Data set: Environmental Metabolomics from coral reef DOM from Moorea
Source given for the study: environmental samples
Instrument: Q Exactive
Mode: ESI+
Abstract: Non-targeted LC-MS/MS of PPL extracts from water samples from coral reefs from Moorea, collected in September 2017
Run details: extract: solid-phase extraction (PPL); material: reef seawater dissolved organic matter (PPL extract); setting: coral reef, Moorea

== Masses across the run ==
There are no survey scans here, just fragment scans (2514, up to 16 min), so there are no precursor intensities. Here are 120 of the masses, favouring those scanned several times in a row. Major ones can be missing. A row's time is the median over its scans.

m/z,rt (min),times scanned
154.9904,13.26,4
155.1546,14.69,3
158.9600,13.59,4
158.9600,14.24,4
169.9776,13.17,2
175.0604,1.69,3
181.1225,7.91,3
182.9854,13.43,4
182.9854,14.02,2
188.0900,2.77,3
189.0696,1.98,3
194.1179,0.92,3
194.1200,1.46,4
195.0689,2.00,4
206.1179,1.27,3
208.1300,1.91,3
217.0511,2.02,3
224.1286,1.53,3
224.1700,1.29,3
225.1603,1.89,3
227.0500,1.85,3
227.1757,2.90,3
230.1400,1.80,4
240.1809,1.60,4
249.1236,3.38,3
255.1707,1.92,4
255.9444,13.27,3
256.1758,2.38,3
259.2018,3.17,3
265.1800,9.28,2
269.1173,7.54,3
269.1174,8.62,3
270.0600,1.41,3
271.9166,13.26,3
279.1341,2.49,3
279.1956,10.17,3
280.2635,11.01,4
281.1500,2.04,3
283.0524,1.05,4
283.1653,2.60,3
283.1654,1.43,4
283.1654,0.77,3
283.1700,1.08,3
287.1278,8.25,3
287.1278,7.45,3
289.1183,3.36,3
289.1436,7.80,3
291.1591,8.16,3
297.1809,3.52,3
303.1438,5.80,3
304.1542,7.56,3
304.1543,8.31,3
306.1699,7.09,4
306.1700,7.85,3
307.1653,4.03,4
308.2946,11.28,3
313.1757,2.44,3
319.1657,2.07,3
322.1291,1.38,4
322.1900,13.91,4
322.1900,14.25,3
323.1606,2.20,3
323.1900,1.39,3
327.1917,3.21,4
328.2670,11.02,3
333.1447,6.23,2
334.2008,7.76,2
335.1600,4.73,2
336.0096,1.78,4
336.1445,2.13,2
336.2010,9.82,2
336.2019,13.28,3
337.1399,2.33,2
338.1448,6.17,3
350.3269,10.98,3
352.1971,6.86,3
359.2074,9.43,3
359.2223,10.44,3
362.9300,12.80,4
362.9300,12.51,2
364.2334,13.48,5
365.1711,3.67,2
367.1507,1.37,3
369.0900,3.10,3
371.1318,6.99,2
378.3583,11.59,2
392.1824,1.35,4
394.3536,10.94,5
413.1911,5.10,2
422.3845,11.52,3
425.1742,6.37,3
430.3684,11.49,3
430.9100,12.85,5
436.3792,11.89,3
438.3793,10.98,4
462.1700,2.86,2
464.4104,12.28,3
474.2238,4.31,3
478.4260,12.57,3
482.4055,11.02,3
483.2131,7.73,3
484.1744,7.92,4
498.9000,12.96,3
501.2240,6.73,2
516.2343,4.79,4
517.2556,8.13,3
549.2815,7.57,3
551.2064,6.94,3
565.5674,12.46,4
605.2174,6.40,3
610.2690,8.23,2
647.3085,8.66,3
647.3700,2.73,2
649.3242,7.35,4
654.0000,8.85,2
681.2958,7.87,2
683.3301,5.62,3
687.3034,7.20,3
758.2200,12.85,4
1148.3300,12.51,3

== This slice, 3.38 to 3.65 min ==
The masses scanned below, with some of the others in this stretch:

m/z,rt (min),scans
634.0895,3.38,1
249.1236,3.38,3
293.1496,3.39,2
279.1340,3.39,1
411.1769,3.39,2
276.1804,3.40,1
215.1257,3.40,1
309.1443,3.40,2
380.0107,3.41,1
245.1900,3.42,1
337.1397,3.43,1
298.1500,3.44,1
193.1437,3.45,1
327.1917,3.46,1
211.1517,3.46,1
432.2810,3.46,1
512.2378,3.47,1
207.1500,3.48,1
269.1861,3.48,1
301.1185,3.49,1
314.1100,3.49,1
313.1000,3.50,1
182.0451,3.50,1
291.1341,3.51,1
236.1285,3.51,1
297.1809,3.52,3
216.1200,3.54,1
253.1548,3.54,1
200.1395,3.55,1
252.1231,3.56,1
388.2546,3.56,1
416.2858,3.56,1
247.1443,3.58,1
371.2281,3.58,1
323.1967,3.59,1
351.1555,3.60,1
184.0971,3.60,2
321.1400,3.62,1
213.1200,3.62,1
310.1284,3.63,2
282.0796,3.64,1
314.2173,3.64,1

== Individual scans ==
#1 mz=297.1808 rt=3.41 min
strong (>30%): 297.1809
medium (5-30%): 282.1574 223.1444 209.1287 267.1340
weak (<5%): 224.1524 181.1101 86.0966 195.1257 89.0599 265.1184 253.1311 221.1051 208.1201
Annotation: Candidate ion formulas, none certain: C15H25N2O4+, score 0.69. The first would be C15H24N2O4 as [M+H]+. If C15H25N2O4+: fragment formulas: 267.1340 C13H19N2O4+, 223.1444 C12H19N2O2+, 209.1287 C11H17N2O2+, 86.0966 C5H12N+.

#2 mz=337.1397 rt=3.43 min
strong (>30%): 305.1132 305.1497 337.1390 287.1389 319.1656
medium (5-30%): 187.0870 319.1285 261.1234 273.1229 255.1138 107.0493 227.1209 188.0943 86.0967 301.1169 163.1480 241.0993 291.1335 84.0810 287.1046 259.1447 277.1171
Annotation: Ion formula probably C16H21N2O6+.
Peak formulas, by exact mass:
  337.1390 precursor
  319.1285 C16H19N2O5+ (loss of H2O)
  305.1132 C15H17N2O5+ (loss of CH4O)
  291.1335 C15H19N2O4+ (loss of CH2O2)
  273.1229 C15H17N2O3+ (loss of CH2O2 + H2O)
  261.1234 C14H17N2O3+ (loss of C2H4O3)
  259.1447 C15H19N2O2+ (loss of CH2O4)
  255.1138 C15H15N2O2+
  187.0870 C11H11N2O+
  163.1480 C12H19+
  107.0493 C7H7O+
  86.0967 C5H12N+
  84.0810 C5H10N+

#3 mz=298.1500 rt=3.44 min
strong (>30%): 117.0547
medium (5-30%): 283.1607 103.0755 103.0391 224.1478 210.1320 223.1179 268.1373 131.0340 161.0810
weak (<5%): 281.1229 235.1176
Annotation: [M+NH4]+ of C11H20O8; best candidate, uncertain: COC(=O)COCCOCCOCCOCC(=O)O. Class: Carboxylic acids and derivatives.
Chance of each structure for C11H20O8 [M+NH4]+:
  0.54 COC(=O)COCCOCCOCCOCC(=O)O
  0.46 none of these
Peak formulas, by exact mass:
  281.1229 C11H21O8+ (loss of NH3)
  235.1176 C10H19O6+ (loss of CH5NO2)
  223.1179 C9H19O6+ (loss of C2H5NO2)
  161.0810 C7H13O4+
  131.0340 C5H7O4+
  117.0547 C5H9O3+
  103.0755 C5H11O2+
  103.0391 C4H7O3+

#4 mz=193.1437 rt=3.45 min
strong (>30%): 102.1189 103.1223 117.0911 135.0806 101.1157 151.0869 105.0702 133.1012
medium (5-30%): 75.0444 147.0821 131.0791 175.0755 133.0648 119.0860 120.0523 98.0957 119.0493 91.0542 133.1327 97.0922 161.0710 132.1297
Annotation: Low-mass fragments fit 117.0911 C6H13O2+, 75.0444 C3H7O2+.

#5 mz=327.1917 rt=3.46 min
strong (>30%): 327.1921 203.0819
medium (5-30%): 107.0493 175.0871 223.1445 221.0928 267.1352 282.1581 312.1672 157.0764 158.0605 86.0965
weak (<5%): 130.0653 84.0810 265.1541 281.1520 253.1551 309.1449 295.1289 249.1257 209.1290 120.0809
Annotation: Probably not a sample metabolite as such: calcium adduct ion, CaC10H31N4O5+.

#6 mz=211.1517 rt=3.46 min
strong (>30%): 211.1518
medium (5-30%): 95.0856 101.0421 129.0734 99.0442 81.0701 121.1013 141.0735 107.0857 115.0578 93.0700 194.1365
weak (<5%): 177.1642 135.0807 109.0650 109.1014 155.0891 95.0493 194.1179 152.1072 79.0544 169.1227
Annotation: Ion formula C13H23S+; adduct and structure open.
Peak formulas, by exact mass:
  211.1518 precursor
  177.1642 C13H21+ (loss of H2S)
  155.0891 C9H15S+ (loss of C4H8)
  141.0735 C8H13S+ (loss of C5H10)
  129.0734 C7H13S+ (loss of C6H10)
  121.1013 C9H13+ (loss of C4H10S)
  115.0578 C6H11S+ (loss of C7H12)
  109.1014 C8H13+
  107.0857 C8H11+
  101.0421 C5H9S+
  95.0856 C7H11+
  93.0700 C7H9+
  81.0701 C6H9+
  79.0544 C6H7+

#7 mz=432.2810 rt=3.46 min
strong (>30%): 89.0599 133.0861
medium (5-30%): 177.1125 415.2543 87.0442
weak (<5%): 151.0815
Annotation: Likely Nonaethylene glycol, OCCOCCOCCOCCOCCOCCOCCOCCOCCO (C18H38O10, [M+NH4]+). Class: Organooxygen compounds.
Chance of each structure for C18H38O10 [M+NH4]+:
  0.87 Nonaethylene glycol, OCCOCCOCCOCCOCCOCCOCCOCCOCCO
  0.13 none of these
Peak formulas, by exact mass:
  415.2543 C18H39O10+ (loss of NH3)
  177.1125 C8H17O4+ (*CCOCCOCCOCCO)
  133.0861 C6H13O3+ (*CCOCCOCCO)
  89.0599 C4H9O2+ (*CCOCCO)
  87.0442 C4H7O2+

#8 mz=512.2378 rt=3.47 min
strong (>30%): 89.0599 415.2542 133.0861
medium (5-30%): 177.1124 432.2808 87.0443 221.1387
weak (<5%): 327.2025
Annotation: Likely O=S(=O)(O)OCCOCCOCCOCCOCCOCCOCCOCCOCCO (C18H38O13S, [M+NH4]+). Class: Organic sulfuric acids and derivatives.
Chance of each structure for C18H38O13S [M+NH4]+:
  0.72 O=S(=O)(O)OCCOCCOCCOCCOCCOCCOCCOCCOCCO
  0.28 none of these
Peak formulas, by exact mass:
  415.2542 C18H39O10+ (*OCCOCCOCCOCCOCCOCCOCCOCCOCCO)
  327.2025 C14H31O8+ (*OCCOCCOCCOCCOCCOCCOCCO)
  221.1387 C10H21O5+ (*CCOCCOCCOCCOCCO)
  177.1124 C8H17O4+ (*CCOCCOCCOCCO)
  133.0861 C6H13O3+ (*CCOCCOCCO)
  89.0599 C4H9O2+ (*CCOCCO)
  87.0443 C4H7O2+

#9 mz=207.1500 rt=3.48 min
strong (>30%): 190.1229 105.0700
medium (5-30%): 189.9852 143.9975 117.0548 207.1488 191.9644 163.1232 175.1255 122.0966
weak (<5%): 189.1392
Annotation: Ion C12H19N2O+, likely [M+H]+ of C12H18N2O; structure open.
Chance of each structure for C12H18N2O [M+H]+:
  0.21 4-amino-N-(2-phenylethyl)butanamide, NCCCC(=O)NCCc1ccccc1
  0.79 none of these
Peak formulas, by exact mass:
  207.1488 precursor
  190.1229 C12H16NO+ (loss of NH3)
  189.1392 C12H17N2+ (loss of H2O)
  163.1232 C10H15N2+ (loss of C2H4O)
  122.0966 C8H12N+ (loss of C4H7NO)
  105.0700 C8H9+

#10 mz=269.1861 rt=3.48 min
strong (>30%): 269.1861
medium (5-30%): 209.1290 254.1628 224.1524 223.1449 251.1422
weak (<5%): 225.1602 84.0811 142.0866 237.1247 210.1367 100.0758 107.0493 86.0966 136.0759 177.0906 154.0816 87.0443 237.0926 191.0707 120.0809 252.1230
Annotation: Ion formula probably C14H25N2O3+.
Peak formulas, by exact mass:
  269.1861 precursor
  254.1628 C13H22N2O3+•
  225.1602 C12H21N2O2+ (loss of C2H4O)
  224.1524 C12H20N2O2+•
  223.1449 C12H19N2O2+ (loss of C2H6O)
  209.1290 C11H17N2O2+ (loss of C3H8O)
  177.0906 C11H13O2+
  142.0866 C7H12NO2+
  136.0759 C8H10NO+
  120.0809 C8H10N+
  107.0493 C7H7O+
  100.0758 C5H10NO+
  87.0443 C4H7O2+
  86.0966 C5H12N+
  84.0811 C5H10N+

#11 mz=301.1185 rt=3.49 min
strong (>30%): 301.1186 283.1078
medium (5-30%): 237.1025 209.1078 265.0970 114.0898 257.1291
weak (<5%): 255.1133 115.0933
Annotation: Ion C16H17N2O4+, likely [M+H]+ of C16H16N2O4; structure open.
Chance of each structure for C16H16N2O4 [M+H]+:
  0.06 O=C(O)CCc1ccnc(-c2cc(CCC(=O)O)ccn2)c1
  0.04 Nc1ccc(-c2ccc(N)c(CC(=O)O)c2)cc1CC(=O)O
  0.90 none of these
Peak formulas, by exact mass:
  301.1186 precursor
  283.1078 C16H15N2O3+ (loss of H2O)
  265.0970 C16H13N2O2+ (loss of 2 H2O)
  257.1291 C15H17N2O2+ (loss of CO2)
  255.1133 C15H15N2O2+ (loss of CH2O2)
  237.1025 C15H13N2O+ (loss of CH2O2 + H2O)
  209.1078 C14H13N2+ (loss of C2H4O4)

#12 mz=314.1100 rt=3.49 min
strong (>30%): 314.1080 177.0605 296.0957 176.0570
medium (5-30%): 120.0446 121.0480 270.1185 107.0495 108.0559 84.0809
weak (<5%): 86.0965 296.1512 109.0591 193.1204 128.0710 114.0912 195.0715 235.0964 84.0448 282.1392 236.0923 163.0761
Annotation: Low-mass fragments fit 128.0710 C6H10NO2+, 108.0559 C5H6N3+, 107.0495 C7H7O+, 86.0965 C5H12N+, 84.0809 C5H10N+, 84.0448 C4H6NO+.

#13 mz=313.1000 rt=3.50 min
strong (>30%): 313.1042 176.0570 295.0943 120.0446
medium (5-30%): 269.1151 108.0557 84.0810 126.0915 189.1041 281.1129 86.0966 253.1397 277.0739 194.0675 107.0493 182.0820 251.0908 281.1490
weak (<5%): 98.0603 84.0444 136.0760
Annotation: Low-mass fragments fit 126.0915 C7H12NO+, 108.0557 C5H6N3+, 107.0493 C7H7O+, 86.0966 C5H12N+, 84.0810 C5H10N+.

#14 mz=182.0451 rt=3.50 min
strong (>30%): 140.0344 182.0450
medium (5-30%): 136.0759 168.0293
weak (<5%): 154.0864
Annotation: Likely COC(=O)c1cccc(C(=O)O)n1 (C8H7NO4, [M+H]+). Class: Pyridines and derivatives.
Chance of each structure for C8H7NO4 [M+H]+:
  0.71 COC(=O)c1cccc(C(=O)O)n1
  0.29 none of these
Peak formulas, by exact mass:
  182.0450 precursor
  168.0293 C7H6NO4+ (loss of CH2)
  140.0344 C6H6NO3+ (loss of C2H2O)

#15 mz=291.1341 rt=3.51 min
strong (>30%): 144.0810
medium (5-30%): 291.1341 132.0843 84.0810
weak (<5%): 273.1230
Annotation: Ion formula C15H19N2O4+; adduct and structure open.
Peak formulas, by exact mass:
  291.1341 precursor
  273.1230 C15H17N2O3+ (loss of H2O)
  144.0810 C10H10N+
  84.0810 C5H10N+

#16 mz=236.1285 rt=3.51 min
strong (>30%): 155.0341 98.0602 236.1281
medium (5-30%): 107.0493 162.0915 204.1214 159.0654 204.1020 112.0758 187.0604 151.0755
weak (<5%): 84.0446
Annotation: Ion C13H18NO3+, likely [M+H]+ of C13H17NO3; structure open.

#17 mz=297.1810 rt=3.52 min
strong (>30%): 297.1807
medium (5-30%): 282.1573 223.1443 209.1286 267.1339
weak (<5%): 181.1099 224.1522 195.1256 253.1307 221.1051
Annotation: Candidate ion formulas, none certain: C15H25N2O4+, score 0.88. The first would be C15H24N2O4 as [M+H]+. If C15H25N2O4+: fragment formulas: 267.1339 C13H19N2O4+, 223.1443 C12H19N2O2+, 209.1286 C11H17N2O2+.

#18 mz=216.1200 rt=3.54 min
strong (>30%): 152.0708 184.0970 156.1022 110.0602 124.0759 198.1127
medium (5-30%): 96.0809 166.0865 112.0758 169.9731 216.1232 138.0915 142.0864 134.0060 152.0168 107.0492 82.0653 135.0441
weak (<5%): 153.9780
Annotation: Low-mass fragments fit 142.0864 C7H12NO2+.

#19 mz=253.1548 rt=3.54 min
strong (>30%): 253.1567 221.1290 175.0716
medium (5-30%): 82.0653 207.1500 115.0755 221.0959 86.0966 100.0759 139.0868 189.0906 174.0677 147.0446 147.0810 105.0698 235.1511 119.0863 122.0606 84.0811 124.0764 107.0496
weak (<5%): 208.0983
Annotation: Precursor loses CH4O to 221.1290, CH2O2 to 207.1500. Low-mass fragments fit 139.0868 C7H11N2O+, 124.0764 C7H10NO+, 122.0606 C7H8NO+, 119.0863 C9H11+, 115.0755 C6H11O2+, 107.0496 C7H7O+, 105.0698 C8H9+, 100.0759 C5H10NO+, 86.0966 C5H12N+, 84.0811 C5H10N+, 82.0653 C5H8N+.

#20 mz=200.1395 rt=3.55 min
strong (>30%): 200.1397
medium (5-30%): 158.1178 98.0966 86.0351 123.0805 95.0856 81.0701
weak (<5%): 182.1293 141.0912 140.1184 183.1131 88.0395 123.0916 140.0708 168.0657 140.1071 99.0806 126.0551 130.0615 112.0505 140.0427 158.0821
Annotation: Ion C9H18N3O2+, likely [M+H]+ of C9H17N3O2; structure open.
Peak formulas, by exact mass:
  200.1397 precursor
  183.1131 C9H15N2O2+ (loss of NH3)
  182.1293 C9H16N3O+ (loss of H2O)
  158.1178 C8H16NO2+ (loss of CH2N2)
  141.0912 C8H13O2+ (loss of CH5N3)
  140.1184 C7H14N3+ (loss of C2H4O2)
  140.1071 C8H14NO+ (loss of CH4N2O)
  140.0708 C7H10NO2+ (loss of C2H8N2)
  130.0615 C4H8N3O2+ (loss of C5H10)
  126.0551 C6H8NO2+ (loss of C3H10N2)
  123.0916 C7H11N2+ (loss of C2H7NO2)
  123.0805 C8H11O+ (loss of CH7N3O)
  112.0505 C4H6N3O+ (loss of C5H12O)
  99.0806 C6H11O+
  98.0966 C6H12N+
  95.0856 C7H11+
  81.0701 C6H9+

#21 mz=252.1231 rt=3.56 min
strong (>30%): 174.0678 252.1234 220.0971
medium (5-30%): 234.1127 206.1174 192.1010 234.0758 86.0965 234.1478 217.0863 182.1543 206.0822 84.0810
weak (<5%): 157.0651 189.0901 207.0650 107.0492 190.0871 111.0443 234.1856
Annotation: Ion formula C13H18NO4+; adduct and structure open.
Peak formulas, by exact mass:
  252.1234 precursor
  234.1127 C13H16NO3+ (loss of H2O)
  220.0971 C12H14NO3+ (loss of CH4O)
  217.0863 C13H13O3+ (loss of H2O + NH3)
  207.0650 C11H11O4+ (loss of C2H7N)
  206.1174 C12H16NO2+ (loss of CH2O2)
  206.0822 C11H12NO3+ (loss of C2H6O)
  190.0871 C11H12NO2+ (loss of C2H6O2)
  174.0678 C11H10O2+•
  157.0651 C11H9O+
  111.0443 C6H7O2+
  107.0492 C7H7O+
  86.0965 C5H12N+
  84.0810 C5H10N+

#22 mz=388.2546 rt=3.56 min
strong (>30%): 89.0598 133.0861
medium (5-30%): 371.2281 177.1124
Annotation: Best structure, with high confidence: Octaethylene glycol, OCCOCCOCCOCCOCCOCCOCCOCCO (C16H34O9, [M+NH4]+). Class: Organooxygen compounds.
Chance of each structure for C16H34O9 [M+NH4]+:
  0.91 Octaethylene glycol, OCCOCCOCCOCCOCCOCCOCCOCCO
  0.09 none of these
Peak formulas, by exact mass:
  371.2281 C16H35O9+ (loss of NH3)
  177.1124 C8H17O4+ (*CCOCCOCCOCCO)
  133.0861 C6H13O3+ (*CCOCCOCCO)
  89.0598 C4H9O2+ (*CCOCCO)

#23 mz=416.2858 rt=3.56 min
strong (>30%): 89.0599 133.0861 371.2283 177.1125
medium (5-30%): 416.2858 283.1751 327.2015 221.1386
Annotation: Ion C18H42NO9+, likely [M+NH4]+ of C18H38O9; structure open. Class: Organooxygen compounds.
Chance of each structure for C18H38O9 [M+NH4]+:
  0.41 3,6,9,12,15,18,21,24-octaoxahexacosan-1-ol, CCOCCOCCOCCOCCOCCOCCOCCOCCO
  0.59 none of these
Peak formulas, by exact mass:
  416.2858 precursor
  371.2283 C16H35O9+ (loss of C2H7N)
  327.2015 C14H31O8+ (loss of C4H11NO)
  283.1751 C12H27O7+
  221.1386 C10H21O5+
  177.1125 C8H17O4+
  133.0861 C6H13O3+
  89.0599 C4H9O2+

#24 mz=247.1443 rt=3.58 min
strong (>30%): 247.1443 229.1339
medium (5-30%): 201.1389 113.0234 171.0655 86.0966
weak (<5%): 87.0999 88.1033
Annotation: Ion formula C14H19N2O2+; adduct and structure open.
Peak formulas, by exact mass:
  247.1443 precursor
  229.1339 C14H17N2O+ (loss of H2O)
  201.1389 C13H17N2+ (loss of CH2O2)
  86.0966 C5H12N+

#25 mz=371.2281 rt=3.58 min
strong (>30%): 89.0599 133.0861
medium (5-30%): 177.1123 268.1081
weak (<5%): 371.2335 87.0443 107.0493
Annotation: Elutes with scan 22, and the two masses fit one molecule, C16H34O9, as [M+NH4]+ there and [M+H]+ here. Best structure, with high confidence: Octaethylene glycol, OCCOCCOCCOCCOCCOCCOCCOCCO (C16H34O9, [M+H]+). Class: Organooxygen compounds.
Chance of each structure for C16H34O9 [M+H]+:
  0.91 Octaethylene glycol, OCCOCCOCCOCCOCCOCCOCCOCCO
  0.09 none of these
Peak formulas, by exact mass:
  177.1123 C8H17O4+ (*CCOCCOCCOCCO)
  133.0861 C6H13O3+ (*CCOCCOCCO)
  107.0493 C7H7O+
  89.0599 C4H9O2+ (*CCOCCO)
  87.0443 C4H7O2+

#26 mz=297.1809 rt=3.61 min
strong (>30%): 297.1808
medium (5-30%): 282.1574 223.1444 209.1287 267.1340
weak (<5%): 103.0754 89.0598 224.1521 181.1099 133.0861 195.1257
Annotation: Candidate ion formulas, none certain: C15H25N2O4+, score 0.89. The first would be C15H24N2O4 as [M+H]+. If C15H25N2O4+: assigned product ions: 267.1340 C13H19N2O4+, 223.1444 C12H19N2O2+, 209.1287 C11H17N2O2+, 103.0754 C5H11O2+.

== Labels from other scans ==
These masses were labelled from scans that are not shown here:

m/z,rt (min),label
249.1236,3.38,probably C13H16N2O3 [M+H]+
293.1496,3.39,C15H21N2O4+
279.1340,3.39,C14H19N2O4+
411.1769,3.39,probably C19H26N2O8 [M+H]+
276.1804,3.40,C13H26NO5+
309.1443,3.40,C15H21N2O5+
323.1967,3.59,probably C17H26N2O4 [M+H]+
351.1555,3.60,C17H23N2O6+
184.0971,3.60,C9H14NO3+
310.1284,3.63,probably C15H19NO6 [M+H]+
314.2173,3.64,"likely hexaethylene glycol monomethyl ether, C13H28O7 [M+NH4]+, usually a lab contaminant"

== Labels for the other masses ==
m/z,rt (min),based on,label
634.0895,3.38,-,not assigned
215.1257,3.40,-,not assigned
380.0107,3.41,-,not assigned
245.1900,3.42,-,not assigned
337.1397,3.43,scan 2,tentatively C16H21N2O6+
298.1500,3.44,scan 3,"tentatively COC(=O)COCCOCCOCCOCC(=O)O, C11H20O8 [M+NH4]+, usually a lab contaminant"
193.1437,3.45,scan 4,not assigned
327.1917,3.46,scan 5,probably a calcium adduct ion
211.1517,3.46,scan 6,C13H23S+
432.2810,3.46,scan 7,"likely Nonaethylene glycol, C18H38O10 [M+NH4]+, usually a lab contaminant"
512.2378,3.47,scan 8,"likely O=S(=O)(O)OCCOCCOCCOCCOCCOCCOCCOCCOCCO, C18H38O13S [M+NH4]+, usually a lab contaminant"
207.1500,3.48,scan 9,probably C12H18N2O [M+H]+
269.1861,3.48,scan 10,tentatively C14H25N2O3+
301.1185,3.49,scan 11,probably C16H16N2O4 [M+H]+
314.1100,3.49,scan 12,not assigned
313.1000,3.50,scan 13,not assigned
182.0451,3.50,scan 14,"likely COC(=O)c1cccc(C(=O)O)n1, C8H7NO4 [M+H]+"
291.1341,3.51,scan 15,C15H19N2O4+
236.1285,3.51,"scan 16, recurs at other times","probably C13H17NO3 [M+H]+ (perhaps background, or a peak's tail)"
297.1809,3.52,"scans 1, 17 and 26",not assigned
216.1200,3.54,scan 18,not assigned
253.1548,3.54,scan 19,not assigned
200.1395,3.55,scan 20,probably C9H17N3O2 [M+H]+
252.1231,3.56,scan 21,C13H18NO4+
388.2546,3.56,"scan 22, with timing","probably [M+NH4]+ of the molecule that gives 371.2281 (Octaethylene glycol), usually a lab contaminant"
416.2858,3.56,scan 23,probably C18H38O9 [M+NH4]+
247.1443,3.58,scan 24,C14H19N2O2+
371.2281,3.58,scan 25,"Octaethylene glycol, C16H34O9 [M+H]+, usually a lab contaminant"
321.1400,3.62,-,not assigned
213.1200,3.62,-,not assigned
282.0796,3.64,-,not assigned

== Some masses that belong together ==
- At 3.58 min, 2 masses probably come from one molecule, Octaethylene glycol (C16H34O9), usually a lab contaminant: 371.2281 [M+H]+ and 388.2546 [M+NH4]+.